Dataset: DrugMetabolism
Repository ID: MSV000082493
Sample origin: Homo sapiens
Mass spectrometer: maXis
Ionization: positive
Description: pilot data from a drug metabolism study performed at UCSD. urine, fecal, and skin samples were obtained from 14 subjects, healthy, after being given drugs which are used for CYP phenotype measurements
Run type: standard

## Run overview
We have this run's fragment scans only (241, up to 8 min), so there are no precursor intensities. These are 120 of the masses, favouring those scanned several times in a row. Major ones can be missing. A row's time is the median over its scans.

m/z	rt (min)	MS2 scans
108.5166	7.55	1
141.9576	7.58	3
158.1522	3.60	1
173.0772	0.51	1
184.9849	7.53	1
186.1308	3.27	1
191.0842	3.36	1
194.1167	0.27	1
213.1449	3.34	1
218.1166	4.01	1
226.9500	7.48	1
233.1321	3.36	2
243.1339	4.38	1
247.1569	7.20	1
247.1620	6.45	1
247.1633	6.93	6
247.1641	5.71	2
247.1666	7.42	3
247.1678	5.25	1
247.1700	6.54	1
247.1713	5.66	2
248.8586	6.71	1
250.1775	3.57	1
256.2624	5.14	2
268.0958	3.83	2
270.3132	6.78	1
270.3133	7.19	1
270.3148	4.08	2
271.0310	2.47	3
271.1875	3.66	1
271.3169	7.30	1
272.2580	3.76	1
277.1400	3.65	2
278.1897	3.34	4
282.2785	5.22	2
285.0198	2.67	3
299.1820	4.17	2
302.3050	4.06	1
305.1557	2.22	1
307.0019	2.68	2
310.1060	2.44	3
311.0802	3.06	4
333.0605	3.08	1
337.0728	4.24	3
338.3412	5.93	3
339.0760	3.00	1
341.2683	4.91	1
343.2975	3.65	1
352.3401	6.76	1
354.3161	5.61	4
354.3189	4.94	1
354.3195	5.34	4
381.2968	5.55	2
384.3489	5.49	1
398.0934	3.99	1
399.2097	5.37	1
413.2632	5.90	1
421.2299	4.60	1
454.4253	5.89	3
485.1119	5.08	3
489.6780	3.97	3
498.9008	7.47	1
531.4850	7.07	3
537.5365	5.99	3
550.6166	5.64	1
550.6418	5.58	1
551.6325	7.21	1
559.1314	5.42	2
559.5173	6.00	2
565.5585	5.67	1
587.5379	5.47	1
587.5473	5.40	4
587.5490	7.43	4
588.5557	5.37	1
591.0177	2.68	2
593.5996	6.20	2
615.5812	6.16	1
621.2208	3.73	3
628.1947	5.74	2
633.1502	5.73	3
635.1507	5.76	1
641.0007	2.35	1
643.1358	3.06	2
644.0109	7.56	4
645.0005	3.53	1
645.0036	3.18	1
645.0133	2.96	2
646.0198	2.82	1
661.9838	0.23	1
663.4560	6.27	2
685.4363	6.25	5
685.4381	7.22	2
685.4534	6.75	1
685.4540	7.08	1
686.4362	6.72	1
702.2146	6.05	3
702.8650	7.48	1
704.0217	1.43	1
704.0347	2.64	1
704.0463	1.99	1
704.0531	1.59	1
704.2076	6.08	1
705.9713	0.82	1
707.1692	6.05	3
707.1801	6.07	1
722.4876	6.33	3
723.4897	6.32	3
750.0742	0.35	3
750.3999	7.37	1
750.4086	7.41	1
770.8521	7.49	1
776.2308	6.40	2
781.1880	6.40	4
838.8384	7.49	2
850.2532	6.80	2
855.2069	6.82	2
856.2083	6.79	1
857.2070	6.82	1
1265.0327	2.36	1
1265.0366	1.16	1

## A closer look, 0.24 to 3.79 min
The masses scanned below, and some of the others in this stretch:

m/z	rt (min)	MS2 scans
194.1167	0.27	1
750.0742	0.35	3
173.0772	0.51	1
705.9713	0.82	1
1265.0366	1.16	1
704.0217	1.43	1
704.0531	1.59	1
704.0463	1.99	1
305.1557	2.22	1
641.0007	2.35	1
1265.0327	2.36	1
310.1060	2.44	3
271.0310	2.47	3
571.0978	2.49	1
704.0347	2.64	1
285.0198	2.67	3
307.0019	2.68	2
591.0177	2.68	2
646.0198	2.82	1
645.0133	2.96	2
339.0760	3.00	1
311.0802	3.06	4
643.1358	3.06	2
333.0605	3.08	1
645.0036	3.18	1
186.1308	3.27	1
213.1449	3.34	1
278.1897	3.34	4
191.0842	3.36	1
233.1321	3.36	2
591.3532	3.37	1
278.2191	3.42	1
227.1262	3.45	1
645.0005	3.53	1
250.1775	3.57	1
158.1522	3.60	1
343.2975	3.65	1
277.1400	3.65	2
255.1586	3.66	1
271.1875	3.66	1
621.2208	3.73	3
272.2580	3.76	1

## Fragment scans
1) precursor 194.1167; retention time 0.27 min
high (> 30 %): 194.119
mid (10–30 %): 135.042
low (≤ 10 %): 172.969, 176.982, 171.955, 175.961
Ion formula probably C11H16NO2+.

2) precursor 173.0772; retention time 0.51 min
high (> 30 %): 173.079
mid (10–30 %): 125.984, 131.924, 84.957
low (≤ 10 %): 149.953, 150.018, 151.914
Ion formula probably C6H14NaO4+. This ion alone may not settle the call.

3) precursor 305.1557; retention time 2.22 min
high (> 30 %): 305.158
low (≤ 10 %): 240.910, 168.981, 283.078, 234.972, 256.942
Ion formula probably C12H26NaO7+. This ion alone may not settle the call.

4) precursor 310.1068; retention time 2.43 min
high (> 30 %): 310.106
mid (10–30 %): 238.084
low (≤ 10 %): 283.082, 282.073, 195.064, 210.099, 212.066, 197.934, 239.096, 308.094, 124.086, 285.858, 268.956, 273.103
Ion formula probably C18H16NO4+. A better scan would help confirm this.

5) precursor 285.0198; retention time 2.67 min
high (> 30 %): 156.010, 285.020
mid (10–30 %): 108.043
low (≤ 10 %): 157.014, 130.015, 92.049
Sulfachloropyridazine, Nc1ccc(S(=O)(=O)Nc2ccc(Cl)nn2)cc1; C10H9ClN4O2S, [M+H]+. No standard was run. Estimated probability 0.91. Likely class: Benzene and substituted derivatives.
Possible structures for C10H9ClN4O2S [M+H]+ (probability):
Sulfachloropyridazine, Nc1ccc(S(=O)(=O)Nc2ccc(Cl)nn2)cc1, p=91%
Sulfaclozine, Nc1ccc(S(=O)(=O)Nc2cncc(Cl)n2)cc1, p=4%
not listed, p=5%
Assigned peaks:
m/z 92.049 C6H6N+ from *c1ccc(N)cc1
m/z 108.043 C6H6NO+
m/z 130.015 C4H5ClN3+ from *Nc1ccc(Cl)nn1
m/z 156.010 C6H6NO2S+ from *S(=O)(=O)c1ccc(N)cc1
m/z 285.020 C10H10ClN4O2S+ (precursor)

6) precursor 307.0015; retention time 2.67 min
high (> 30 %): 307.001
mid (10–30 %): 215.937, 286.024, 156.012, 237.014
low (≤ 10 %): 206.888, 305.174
Appears at about the same time as scan 5, and the two masses fit one molecule, C10H9ClN4O2S, as [M+H]+ there and [M+Na]+ here. That would make the ion C10H9ClN4NaO2S+.

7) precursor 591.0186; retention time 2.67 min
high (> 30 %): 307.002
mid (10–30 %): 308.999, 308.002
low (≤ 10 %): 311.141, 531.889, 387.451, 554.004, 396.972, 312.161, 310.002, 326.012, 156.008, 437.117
Elutes with scan 5, and the two masses fit one molecule, C10H9ClN4O2S, as [M+H]+ there and [2M+Na]+ here. The ion is then C20H18Cl2N8NaO4S2+.

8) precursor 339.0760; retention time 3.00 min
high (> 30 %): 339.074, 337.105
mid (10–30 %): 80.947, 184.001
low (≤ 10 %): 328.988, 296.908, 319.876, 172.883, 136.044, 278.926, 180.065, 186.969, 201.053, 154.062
Ion formula probably C13H15N4O5S+. A better scan would help confirm this.

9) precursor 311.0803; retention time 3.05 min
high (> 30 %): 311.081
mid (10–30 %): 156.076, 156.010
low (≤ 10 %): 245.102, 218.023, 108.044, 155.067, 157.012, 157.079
C12H14N4O4S, seen as [M+H]+. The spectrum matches Sulfadimethoxine, COc1cc(NS(=O)(=O)c2ccc(N)cc2)nc(OC)n1 (MSI level 2). Compound class: Benzenoids / Benzene and substituted derivatives.
Assigned peaks:
m/z 108.044 C6H6NO+
m/z 156.010 C6H6NO2S+ from *S(=O)(=O)c1ccc(N)cc1
m/z 156.076 C6H10N3O2+ from *Nc1cc(OC)nc(OC)n1
m/z 218.023 C6H8N3O4S+ from *S(=O)(=O)Nc1cc(OC)nc(OC)n1
m/z 245.102 C12H13N4O2+
m/z 311.081 C12H15N4O4S+ (precursor)

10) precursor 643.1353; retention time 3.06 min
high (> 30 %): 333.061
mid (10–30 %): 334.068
Elutes with scan 9, and the two masses fit one molecule, C12H14N4O4S, as [M+H]+ there and [2M+Na]+ here. So this ion is probably C24H28N8NaO8S2+.

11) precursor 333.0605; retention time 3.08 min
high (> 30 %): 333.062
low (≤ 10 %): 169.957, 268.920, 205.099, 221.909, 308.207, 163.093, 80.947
Elutes with scan 9, and the two masses fit one molecule, C12H14N4O4S, as [M+H]+ there and [M+Na]+ here. That would make the ion C12H14N4NaO4S+.

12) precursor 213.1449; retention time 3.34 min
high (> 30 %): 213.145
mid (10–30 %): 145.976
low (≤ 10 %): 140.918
Ion formula probably C10H22NaO3+. This ion alone may not settle the call.

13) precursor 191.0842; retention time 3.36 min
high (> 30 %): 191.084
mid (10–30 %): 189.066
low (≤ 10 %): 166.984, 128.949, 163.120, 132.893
Ion formula probably C15H11+. Possibly formed in the source.

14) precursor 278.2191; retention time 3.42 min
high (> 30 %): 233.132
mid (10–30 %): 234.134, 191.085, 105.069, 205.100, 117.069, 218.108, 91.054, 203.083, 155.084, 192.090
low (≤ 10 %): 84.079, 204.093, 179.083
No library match. No confident formula. Fragments with one fitting formula: 84.079 C5H10N+.

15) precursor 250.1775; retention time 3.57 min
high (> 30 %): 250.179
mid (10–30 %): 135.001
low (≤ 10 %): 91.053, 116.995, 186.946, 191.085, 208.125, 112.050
Ion formula probably C15H24NO2+. A better scan would help confirm this.

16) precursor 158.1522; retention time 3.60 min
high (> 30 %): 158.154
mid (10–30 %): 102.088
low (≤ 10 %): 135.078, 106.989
Ion formula probably C9H20NO+. A better scan would help confirm this.

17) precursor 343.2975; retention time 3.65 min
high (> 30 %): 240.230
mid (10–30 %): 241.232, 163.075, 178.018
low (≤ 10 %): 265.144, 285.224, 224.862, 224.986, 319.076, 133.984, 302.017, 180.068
Ion formula probably C19H39N2O3+. A better scan would help confirm this. Estimated probability 0.86.
Assigned peaks:
m/z 163.075 C10H11O2+
m/z 240.230 C15H30NO+

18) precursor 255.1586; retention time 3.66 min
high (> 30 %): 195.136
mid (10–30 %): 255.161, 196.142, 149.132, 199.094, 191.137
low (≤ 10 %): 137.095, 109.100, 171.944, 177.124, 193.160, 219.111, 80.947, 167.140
Ion C14H23O4+, likely [M+H]+ of C14H22O4; structure open. A better scan would help confirm this. Estimated probability 0.85.
Assigned peaks:
m/z 109.100 C8H13+
m/z 137.095 C9H13O+
m/z 149.132 C11H17+
m/z 195.136 C12H19O2+
m/z 199.094 C10H15O4+
m/z 255.161 C14H23O4+ (precursor)

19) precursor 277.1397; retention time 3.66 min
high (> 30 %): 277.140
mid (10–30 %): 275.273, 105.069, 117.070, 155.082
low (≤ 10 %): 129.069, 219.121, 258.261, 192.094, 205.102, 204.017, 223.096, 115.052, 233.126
Elutes with scan 18, and the two masses fit one molecule, C14H22O4, as [M+H]+ there and [M+Na]+ here. So this ion is probably C14H22NaO4+.

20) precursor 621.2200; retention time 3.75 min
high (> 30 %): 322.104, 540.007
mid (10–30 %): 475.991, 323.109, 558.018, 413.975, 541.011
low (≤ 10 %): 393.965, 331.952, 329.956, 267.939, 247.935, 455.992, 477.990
Ion formula probably C34H34N2NaO8+. A better scan would help confirm this.

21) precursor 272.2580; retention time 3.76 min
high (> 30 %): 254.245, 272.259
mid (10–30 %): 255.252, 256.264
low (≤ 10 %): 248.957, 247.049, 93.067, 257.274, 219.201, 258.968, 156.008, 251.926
Ion formula C16H34NO2+; adduct and structure open. A better scan would help confirm this. Estimated probability 0.96.
Assigned peaks:
m/z 254.245 C16H32NO+
m/z 272.259 C16H34NO2+ (precursor)

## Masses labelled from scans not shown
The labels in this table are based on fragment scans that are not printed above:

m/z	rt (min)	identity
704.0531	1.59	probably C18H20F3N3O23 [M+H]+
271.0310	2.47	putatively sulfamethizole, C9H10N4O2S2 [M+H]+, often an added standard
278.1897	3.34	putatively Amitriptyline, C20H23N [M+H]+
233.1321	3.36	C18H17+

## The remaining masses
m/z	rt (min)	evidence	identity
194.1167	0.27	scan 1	tentatively C11H16NO2+
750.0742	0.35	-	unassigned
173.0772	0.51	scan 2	tentatively C6H14NaO4+
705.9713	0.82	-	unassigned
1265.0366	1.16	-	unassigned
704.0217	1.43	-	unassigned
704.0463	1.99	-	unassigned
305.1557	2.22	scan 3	tentatively C12H26NaO7+
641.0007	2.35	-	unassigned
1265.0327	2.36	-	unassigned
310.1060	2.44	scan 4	tentatively C18H16NO4+
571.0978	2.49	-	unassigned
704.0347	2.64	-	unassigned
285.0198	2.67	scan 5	Sulfachloropyridazine, C10H9ClN4O2S [M+H]+, often an added standard
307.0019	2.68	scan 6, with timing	probably [M+Na]+ of the molecule that gives 285.0198 (Sulfachloropyridazine), often an added standard
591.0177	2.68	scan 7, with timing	probably [2M+Na]+ of the molecule that gives 285.0198 (Sulfachloropyridazine), often an added standard
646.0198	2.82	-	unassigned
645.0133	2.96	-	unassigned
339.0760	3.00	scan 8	tentatively C13H15N4O5S+
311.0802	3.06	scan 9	putatively Sulfadimethoxine, C12H14N4O4S [M+H]+, often an added standard
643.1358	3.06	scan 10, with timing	probably [2M+Na]+ of the molecule that gives 311.0802 (putatively Sulfadimethoxine), often an added standard
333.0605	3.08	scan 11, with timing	probably [M+Na]+ of the molecule that gives 311.0802 (putatively Sulfadimethoxine), often an added standard
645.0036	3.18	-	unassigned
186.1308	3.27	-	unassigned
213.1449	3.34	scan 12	tentatively C10H22NaO3+
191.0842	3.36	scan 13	tentatively C15H11+
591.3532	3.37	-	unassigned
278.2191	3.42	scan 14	unassigned
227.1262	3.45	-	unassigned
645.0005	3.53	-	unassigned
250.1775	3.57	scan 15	tentatively C15H24NO2+
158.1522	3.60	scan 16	tentatively C9H20NO+
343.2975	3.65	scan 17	tentatively C19H39N2O3+
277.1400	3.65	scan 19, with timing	probably [M+Na]+ of the molecule that gives 255.1586 (C14H22O4)
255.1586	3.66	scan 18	probably C14H22O4 [M+H]+
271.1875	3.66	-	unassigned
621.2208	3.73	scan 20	tentatively C34H34N2NaO8+
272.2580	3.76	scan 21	probably C16H34NO2+

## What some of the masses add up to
- At 2.67 min, 3 masses probably come from one molecule, Sulfachloropyridazine (C10H9ClN4O2S), often an added standard: 285.0198 [M+H]+, 307.0019 [M+Na]+ and 591.0177 [2M+Na]+.
- At 3.06 min, 3 masses probably come from one molecule, putatively Sulfadimethoxine (C12H14N4O4S), often an added standard: 311.0802 [M+H]+, 333.0605 [M+Na]+ and 643.1358 [2M+Na]+.
- At 3.66 min, 2 masses probably come from one molecule, C14H22O4: 255.1586 [M+H]+ and 277.1400 [M+Na]+.